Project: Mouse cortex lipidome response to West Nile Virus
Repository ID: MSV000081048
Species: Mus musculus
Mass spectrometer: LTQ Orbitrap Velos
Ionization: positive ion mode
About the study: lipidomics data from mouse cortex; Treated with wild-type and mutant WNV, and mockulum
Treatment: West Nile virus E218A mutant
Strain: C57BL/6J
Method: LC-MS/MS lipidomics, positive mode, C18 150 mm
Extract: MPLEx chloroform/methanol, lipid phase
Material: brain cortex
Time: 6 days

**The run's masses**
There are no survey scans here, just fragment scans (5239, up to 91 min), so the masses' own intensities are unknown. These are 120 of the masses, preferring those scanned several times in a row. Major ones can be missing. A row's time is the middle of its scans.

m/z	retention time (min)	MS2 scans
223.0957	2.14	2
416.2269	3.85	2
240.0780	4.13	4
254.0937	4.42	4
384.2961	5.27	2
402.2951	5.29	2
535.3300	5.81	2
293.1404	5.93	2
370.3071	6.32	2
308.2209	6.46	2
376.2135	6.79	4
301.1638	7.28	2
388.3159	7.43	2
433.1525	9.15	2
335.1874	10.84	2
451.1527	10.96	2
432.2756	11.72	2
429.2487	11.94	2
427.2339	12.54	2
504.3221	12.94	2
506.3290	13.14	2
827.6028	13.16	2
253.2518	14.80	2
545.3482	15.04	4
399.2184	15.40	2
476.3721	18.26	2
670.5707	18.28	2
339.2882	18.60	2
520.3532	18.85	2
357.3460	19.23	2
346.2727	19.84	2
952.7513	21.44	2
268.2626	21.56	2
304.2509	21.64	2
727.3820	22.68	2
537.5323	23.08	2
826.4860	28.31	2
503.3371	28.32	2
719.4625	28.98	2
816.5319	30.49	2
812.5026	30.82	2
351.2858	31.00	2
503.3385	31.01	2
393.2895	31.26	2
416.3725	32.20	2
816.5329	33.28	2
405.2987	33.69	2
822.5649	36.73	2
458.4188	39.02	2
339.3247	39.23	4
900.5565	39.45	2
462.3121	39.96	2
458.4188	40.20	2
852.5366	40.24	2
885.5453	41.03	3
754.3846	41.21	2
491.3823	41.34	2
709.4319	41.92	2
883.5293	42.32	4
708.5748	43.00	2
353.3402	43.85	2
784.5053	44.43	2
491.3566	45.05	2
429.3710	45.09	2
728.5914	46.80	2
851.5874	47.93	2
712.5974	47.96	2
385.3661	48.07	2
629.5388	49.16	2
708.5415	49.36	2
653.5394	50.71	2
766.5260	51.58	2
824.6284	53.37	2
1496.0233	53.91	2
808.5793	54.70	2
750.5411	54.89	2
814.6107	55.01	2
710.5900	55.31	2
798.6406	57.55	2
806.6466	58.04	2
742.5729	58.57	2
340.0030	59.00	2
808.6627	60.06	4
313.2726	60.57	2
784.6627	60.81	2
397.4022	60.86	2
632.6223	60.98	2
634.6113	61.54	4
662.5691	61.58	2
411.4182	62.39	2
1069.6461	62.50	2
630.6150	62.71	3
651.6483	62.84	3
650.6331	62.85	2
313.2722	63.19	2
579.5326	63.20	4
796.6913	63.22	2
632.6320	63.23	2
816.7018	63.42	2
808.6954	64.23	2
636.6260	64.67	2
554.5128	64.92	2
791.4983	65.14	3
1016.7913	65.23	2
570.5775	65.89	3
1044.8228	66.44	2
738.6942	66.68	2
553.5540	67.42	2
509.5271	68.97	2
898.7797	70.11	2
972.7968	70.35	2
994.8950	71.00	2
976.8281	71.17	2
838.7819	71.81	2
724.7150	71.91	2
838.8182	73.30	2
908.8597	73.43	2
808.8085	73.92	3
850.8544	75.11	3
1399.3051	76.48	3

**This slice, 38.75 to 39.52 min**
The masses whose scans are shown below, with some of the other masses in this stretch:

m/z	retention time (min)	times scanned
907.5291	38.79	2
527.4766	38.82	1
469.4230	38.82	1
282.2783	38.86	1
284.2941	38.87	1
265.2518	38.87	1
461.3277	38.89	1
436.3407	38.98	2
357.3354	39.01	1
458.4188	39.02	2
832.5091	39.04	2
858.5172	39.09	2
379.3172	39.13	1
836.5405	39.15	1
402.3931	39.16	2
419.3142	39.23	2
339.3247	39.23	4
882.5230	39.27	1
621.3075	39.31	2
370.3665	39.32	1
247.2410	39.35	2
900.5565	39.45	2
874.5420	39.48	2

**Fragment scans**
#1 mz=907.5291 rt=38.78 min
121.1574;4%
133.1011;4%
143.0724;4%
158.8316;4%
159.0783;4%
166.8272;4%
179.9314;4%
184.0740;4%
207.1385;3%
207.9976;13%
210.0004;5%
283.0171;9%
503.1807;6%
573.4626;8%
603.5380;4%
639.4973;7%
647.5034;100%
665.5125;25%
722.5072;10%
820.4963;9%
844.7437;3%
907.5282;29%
Ion formula probably C49H80O13P+. Estimated probability 0.73.
Peak formulas, by exact mass:
907.5282 precursor
573.4626 C33H66O5P+
503.1807 C26H32O8P+

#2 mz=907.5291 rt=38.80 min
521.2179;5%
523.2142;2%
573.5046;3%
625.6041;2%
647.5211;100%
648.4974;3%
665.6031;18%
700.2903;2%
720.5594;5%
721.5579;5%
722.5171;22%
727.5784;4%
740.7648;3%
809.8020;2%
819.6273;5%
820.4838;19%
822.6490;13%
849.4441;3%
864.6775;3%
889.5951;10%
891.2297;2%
Ion formula probably C49H80O13P+. A better scan would help confirm this. Estimated probability 0.72.
Peak formulas, by exact mass:
721.5579 C43H77O8+ (C6H3O5P lost)
647.5211 C47H67O+

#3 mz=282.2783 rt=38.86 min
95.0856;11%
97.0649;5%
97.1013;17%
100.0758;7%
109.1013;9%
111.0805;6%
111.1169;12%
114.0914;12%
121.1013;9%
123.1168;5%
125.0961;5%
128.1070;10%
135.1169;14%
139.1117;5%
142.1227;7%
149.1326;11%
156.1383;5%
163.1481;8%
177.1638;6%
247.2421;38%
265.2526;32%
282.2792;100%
A weak lead: FA 18:1 amide, C18H35NO, [M+H]+. Estimated probability 0.50.
Peak formulas, by exact mass:
282.2792 precursor
265.2526 C18H33O+ (NH3 lost)
247.2421 C18H31+ (H2O + NH3 lost)
156.1383 C9H18NO+ (C9H18 lost)
149.1326 C11H17+
142.1227 C8H16NO+ (C10H20 lost)
139.1117 C9H15O+ (C9H21N lost)
135.1169 C10H15+
128.1070 C7H14NO+ (C11H22 lost)
125.0961 C8H13O+ (C10H23N lost)
123.1168 C9H15+ (C9H21NO lost)
121.1013 C9H13+
114.0914 C6H12NO+ (C12H24 lost)
111.1169 C8H15+ (C10H21NO lost)
111.0805 C7H11O+ (C11H25N lost)
109.1013 C8H13+ (C10H23NO lost)
100.0758 C5H10NO+ (C13H26 lost)
97.1013 C7H13+ (C11H23NO lost)
97.0649 C6H9O+ (C12H27N lost)
95.0856 C7H11+ (C11H25NO lost)

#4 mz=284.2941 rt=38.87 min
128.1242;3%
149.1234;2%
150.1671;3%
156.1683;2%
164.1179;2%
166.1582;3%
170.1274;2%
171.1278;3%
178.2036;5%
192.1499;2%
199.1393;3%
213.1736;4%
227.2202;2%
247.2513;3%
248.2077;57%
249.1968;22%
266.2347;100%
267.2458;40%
Ion formula probably C18H38NO+. Some main peaks are unassigned, so the spectrum may be mixed.

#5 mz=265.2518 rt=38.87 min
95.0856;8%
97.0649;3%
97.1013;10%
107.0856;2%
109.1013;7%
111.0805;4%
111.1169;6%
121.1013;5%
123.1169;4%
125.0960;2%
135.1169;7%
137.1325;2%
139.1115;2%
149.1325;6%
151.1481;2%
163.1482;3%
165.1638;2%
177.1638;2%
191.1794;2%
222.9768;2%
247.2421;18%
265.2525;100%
Ion formula C18H33O+; adduct and structure open. Estimated probability 1.00.
Peak formulas, by exact mass:
265.2525 precursor
247.2421 C18H31+ (H2O lost)
191.1794 C14H23+ (C4H10O lost)
177.1638 C13H21+ (C5H12O lost)
165.1638 C12H21+ (C6H12O lost)
163.1482 C12H19+ (C6H14O lost)
151.1481 C11H19+ (C7H14O lost)
149.1325 C11H17+ (C7H16O lost)
139.1115 C9H15O+ (C9H18 lost)
137.1325 C10H17+ (C8H16O lost)
135.1169 C10H15+ (C8H18O lost)
125.0960 C8H13O+ (C10H20 lost)
123.1169 C9H15+ (C9H18O lost)
121.1013 C9H13+ (C9H20O lost)
111.1169 C8H15+ (C10H18O lost)
111.0805 C7H11O+ (C11H22 lost)
109.1013 C8H13+ (C10H20O lost)
107.0856 C8H11+ (C10H22O lost)
97.1013 C7H13+ (C11H20O lost)
97.0649 C6H9O+ (C12H24 lost)
95.0856 C7H11+ (C11H22O lost)

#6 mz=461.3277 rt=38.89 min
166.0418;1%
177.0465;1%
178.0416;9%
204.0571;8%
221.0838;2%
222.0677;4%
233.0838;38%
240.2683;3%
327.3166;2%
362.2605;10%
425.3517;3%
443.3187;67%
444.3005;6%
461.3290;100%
Mass differences fit H2O to 443.3187. Tentative formulas, best first: C27H46N2O2P+, score 0.46; C28H46ClN2O+, score 0.38. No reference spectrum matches.

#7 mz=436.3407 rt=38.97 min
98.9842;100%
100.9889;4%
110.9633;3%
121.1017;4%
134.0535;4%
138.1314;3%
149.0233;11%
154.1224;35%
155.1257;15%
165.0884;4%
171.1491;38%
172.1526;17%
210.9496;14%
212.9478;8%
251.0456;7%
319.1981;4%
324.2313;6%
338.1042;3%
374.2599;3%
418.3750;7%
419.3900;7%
Ion formula probably C26H46NO4+. A better scan would help confirm this. Some main peaks are unassigned, so the spectrum may be mixed.

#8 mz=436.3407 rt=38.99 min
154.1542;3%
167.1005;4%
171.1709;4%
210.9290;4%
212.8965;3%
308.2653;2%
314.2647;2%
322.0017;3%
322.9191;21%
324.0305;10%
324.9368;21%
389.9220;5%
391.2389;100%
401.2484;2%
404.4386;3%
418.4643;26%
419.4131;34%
Ion formula probably C26H46NO4+. Some main peaks are unassigned, so the spectrum may be mixed.

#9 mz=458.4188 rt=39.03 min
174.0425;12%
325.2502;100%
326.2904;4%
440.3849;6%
Ion formula C27H56NO4+; adduct and structure open. A better scan would help confirm this. Some main peaks are unassigned, so the spectrum may be mixed.

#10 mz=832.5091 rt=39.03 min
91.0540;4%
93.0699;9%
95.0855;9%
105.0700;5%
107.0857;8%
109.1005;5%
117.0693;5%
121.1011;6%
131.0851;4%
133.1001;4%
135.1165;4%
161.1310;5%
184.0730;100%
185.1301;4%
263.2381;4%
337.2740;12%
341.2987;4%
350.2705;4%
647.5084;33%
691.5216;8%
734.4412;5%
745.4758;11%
C46H75NO10P+; most likely C46H74NO10P as [M+H]+. No structure assigned. Estimated probability 0.90. Likely class: Glycerophospholipids.
Peak formulas, by exact mass:
734.4412 C40H65NO9P+ (C6H10O lost)
691.5216 C45H72O3P+ (CH3NO7 lost)
350.2705 C21H36NO3+
337.2740 C21H37O3+
263.2381 C18H31O+
184.0730 C5H15NO4P+
135.1165 C10H15+
131.0851 C10H11+
121.1011 C9H13+
117.0693 C9H9+
109.1005 C8H13+
107.0857 C8H11+
105.0700 C8H9+
95.0855 C7H11+
93.0699 C7H9+

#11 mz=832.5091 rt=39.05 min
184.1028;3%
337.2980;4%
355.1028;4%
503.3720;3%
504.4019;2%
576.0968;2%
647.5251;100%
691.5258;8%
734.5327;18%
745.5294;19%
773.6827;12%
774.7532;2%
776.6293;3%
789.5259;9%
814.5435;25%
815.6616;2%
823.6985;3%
Ion formula C46H75NO10P+; adduct and structure open. A better scan would help confirm this. Estimated probability 0.92.
Peak formulas, by exact mass:
647.5251 C40H71O6+ (C6H4NO4P lost)

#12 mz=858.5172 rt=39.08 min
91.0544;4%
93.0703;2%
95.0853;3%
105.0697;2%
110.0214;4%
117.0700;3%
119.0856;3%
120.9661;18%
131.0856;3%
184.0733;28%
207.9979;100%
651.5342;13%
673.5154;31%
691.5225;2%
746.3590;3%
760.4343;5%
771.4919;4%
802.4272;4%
C46H78NNaO10P+; most likely C46H78NO10P as [M+Na]+. No structure assigned. Estimated probability 0.96. Likely class: Glycerophospholipids.
Peak formulas, by exact mass:
771.4919 C43H73NaO8P+ (C3H5NO2 lost)
207.9979 C3H8NNaO6P+
91.0544 C7H7+

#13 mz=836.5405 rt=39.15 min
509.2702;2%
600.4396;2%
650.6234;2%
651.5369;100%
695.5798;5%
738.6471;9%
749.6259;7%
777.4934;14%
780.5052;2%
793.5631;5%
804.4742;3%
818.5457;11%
Fragments are those of a phosphatidylserine. Mass fits PS 40:6, C46H78NO10P, as [M+H]+. Sum composition; the individual chains are not resolved.
Peak formulas, by exact mass:
777.4934 C43H72NO9P+•
651.5369 C43H71O4+ (C3H8NO6P lost)

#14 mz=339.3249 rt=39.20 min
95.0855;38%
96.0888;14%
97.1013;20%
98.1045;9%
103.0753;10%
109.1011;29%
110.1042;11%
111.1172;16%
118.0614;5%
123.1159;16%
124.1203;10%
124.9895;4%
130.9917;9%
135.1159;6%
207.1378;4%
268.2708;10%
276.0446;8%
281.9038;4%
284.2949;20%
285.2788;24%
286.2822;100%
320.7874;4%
Ion formula C22H43O2+; adduct and structure open. A better scan would help confirm this. Estimated probability 0.96.
Peak formulas, by exact mass:
285.2788 C18H37O2+ (C4H6 lost)
135.1159 C10H15+
123.1159 C9H15+
111.1172 C8H15+
109.1011 C8H13+
103.0753 C5H11O2+
97.1013 C7H13+
95.0855 C7H11+

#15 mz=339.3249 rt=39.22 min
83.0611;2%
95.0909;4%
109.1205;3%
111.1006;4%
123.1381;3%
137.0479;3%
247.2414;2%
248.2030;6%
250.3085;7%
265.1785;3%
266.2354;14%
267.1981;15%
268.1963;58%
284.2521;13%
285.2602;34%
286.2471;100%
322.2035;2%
Ion formula C22H43O2+; adduct and structure open. A better scan would help confirm this. Some main peaks are unassigned, so the spectrum may be mixed.

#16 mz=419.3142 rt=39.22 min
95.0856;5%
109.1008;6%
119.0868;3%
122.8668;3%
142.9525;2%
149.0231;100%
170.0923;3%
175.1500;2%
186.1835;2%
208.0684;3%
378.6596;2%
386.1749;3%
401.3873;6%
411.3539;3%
C26H43O4+; most likely C26H42O4 as [M+H]+. No structure assigned. Estimated probability 0.80. Likely class: Benzene and substituted derivatives.
Peak formulas, by exact mass:
149.0231 C8H5O3+
109.1008 C8H13+
95.0856 C7H11+
Structure candidates for C26H42O4 [M+H]+, most likely first:
Diisononyl phthalate, CC(C)CCCCCCOC(=O)c1ccccc1C(=O)OCCCCCCC(C)C: 0.09
Octyl decyl phthalate, CCCCCCCCCCOC(=O)c1ccccc1C(=O)OCCCCCCCC: 0.05
1-O-dodecyl 2-O-(4-methylpentyl) benzene-1,2-dicarboxylate, CCCCCCCCCCCCOC(=O)c1ccccc1C(=O)OCCCC(C)C: 0.04
Dinonyl phthalate, CCCCCCCCCOC(=O)c1ccccc1C(=O)OCCCCCCCCC: 0.04
Di(2-nonyl) phthalate, CCCCCCCC(C)OC(=O)c1ccccc1C(=O)OC(C)CCCCCCC: 0.03
other: 0.75

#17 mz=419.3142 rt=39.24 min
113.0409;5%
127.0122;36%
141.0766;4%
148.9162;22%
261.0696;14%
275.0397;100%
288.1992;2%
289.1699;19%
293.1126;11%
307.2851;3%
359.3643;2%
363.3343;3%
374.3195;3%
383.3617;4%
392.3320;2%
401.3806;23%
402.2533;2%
Ion formula C26H43O4+; adduct and structure open. A better scan would help confirm this. Some main peaks are unassigned, so the spectrum may be mixed.

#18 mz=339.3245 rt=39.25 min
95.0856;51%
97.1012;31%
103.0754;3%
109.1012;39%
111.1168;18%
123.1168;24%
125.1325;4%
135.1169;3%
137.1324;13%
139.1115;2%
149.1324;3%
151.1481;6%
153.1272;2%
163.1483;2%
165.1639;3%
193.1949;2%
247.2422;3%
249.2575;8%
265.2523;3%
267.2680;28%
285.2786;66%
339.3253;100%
Ion formula C22H43O2+; adduct and structure open. Estimated probability 0.98.
Peak formulas, by exact mass:
339.3253 precursor
285.2786 C18H37O2+ (C4H6 lost)
267.2680 C18H35O+ (C4H8O lost)
265.2523 C18H33O+ (C4H10O lost)
249.2575 C18H33+ (C4H10O2 lost)
165.1639 C12H21+ (C10H22O2 lost)
151.1481 C11H19+ (C11H24O2 lost)
149.1324 C11H17+
137.1324 C10H17+
135.1169 C10H15+
125.1325 C9H17+
123.1168 C9H15+
111.1168 C8H15+
109.1012 C8H13+
103.0754 C5H11O2+
97.1012 C7H13+
95.0856 C7H11+

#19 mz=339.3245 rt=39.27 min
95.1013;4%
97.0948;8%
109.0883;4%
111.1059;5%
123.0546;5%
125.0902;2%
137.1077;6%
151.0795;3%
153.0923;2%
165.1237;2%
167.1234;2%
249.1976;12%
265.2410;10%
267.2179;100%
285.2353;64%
Ion formula C22H43O2+; adduct and structure open. A better scan would help confirm this. Some main peaks are unassigned, so the spectrum may be mixed.

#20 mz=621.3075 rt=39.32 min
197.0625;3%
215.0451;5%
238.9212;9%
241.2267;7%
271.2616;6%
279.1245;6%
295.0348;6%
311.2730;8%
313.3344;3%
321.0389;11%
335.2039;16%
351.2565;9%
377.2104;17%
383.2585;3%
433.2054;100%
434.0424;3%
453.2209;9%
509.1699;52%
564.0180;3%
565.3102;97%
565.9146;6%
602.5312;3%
Ion formula C33H51O7P2+; adduct and structure open. A better scan would help confirm this.

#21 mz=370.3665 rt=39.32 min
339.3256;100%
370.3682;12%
Ion formula C23H48NO2+; adduct and structure open. Estimated probability 0.98.
Peak formulas, by exact mass:
370.3682 precursor
339.3256 C22H43O2+ (CH5N lost)

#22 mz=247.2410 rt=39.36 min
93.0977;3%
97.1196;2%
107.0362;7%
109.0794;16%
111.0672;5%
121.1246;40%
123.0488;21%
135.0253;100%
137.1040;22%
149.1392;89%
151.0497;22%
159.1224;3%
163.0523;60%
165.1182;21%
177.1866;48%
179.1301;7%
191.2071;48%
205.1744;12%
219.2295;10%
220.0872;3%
Ion formula C18H31+; adduct and structure open. A better scan would help confirm this. Some main peaks are unassigned, so the spectrum may be mixed.

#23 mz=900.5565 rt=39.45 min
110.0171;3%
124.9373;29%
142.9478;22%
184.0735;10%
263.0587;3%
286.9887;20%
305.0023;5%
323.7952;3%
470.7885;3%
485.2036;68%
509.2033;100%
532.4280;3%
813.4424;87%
Ion formula probably C47H83NO13P+. This ion alone may not settle the call.

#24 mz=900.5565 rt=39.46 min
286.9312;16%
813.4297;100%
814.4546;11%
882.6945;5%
Ion formula probably C47H83NO13P+. This ion alone may not settle the call. Some main peaks are unassigned, so the spectrum may be mixed.

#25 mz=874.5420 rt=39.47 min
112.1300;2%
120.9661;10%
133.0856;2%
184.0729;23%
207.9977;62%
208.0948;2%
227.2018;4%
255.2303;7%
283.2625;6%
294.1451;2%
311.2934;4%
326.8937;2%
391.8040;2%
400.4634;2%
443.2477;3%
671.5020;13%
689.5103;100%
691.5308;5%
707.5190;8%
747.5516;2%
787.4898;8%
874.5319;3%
Ion formula probably C45H81NO13P+. This ion alone may not settle the call. Estimated probability 0.73.
Peak formulas, by exact mass:
707.5190 C38H76O9P+ (C7H5NO4 lost)
689.5103 C38H74O8P+ (C7H7NO5 lost)
671.5020 C38H72O7P+
283.2625 C18H35O2+
184.0729 C5H15NO4P+

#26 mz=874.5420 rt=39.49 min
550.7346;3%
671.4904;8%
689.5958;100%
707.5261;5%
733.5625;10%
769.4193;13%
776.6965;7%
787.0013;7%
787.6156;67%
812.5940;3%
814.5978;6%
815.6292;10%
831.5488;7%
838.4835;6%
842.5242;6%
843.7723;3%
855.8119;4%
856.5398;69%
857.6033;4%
Ion formula probably C45H81NO13P+. This ion alone may not settle the call.

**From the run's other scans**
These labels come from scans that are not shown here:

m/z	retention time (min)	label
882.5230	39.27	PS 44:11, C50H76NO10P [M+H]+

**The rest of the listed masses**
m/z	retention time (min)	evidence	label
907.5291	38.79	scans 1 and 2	tentatively C49H80O13P+
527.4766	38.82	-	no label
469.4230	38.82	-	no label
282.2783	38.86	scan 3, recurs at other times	tentatively FA 18:1 amide, C18H35NO [M+H]+, usually a lab contaminant (perhaps background, or a peak's tail)
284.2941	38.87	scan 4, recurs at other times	tentatively C18H38NO+ (the spectrum may be mixed) (perhaps background, or a peak's tail)
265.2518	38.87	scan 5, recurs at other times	C18H33O+ (perhaps background, or a peak's tail)
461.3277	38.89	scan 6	no label
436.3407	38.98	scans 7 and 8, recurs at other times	tentatively C26H46NO4+ (the spectrum may be mixed) (perhaps background, or a peak's tail)
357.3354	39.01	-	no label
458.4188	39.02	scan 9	probably C27H56NO4+ (the spectrum may be mixed)
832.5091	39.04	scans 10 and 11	probably C46H74NO10P [M+H]+
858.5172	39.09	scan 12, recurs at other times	probably C46H78NO10P [M+Na]+ (perhaps background, or a peak's tail)
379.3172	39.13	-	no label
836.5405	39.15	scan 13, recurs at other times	PS 40:6, C46H78NO10P [M+H]+ (perhaps background, or a peak's tail)
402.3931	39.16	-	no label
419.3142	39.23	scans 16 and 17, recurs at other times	probably C26H42O4 [M+H]+ (perhaps background, or a peak's tail)
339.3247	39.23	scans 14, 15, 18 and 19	probably C22H43O2+
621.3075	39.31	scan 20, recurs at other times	probably C33H51O7P2+ (perhaps background, or a peak's tail)
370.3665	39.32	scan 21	C23H48NO2+
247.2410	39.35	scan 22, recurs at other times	probably C18H31+ (the spectrum may be mixed) (perhaps background, or a peak's tail)
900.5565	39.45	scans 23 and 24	tentatively C47H83NO13P+
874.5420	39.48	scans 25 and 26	tentatively C45H81NO13P+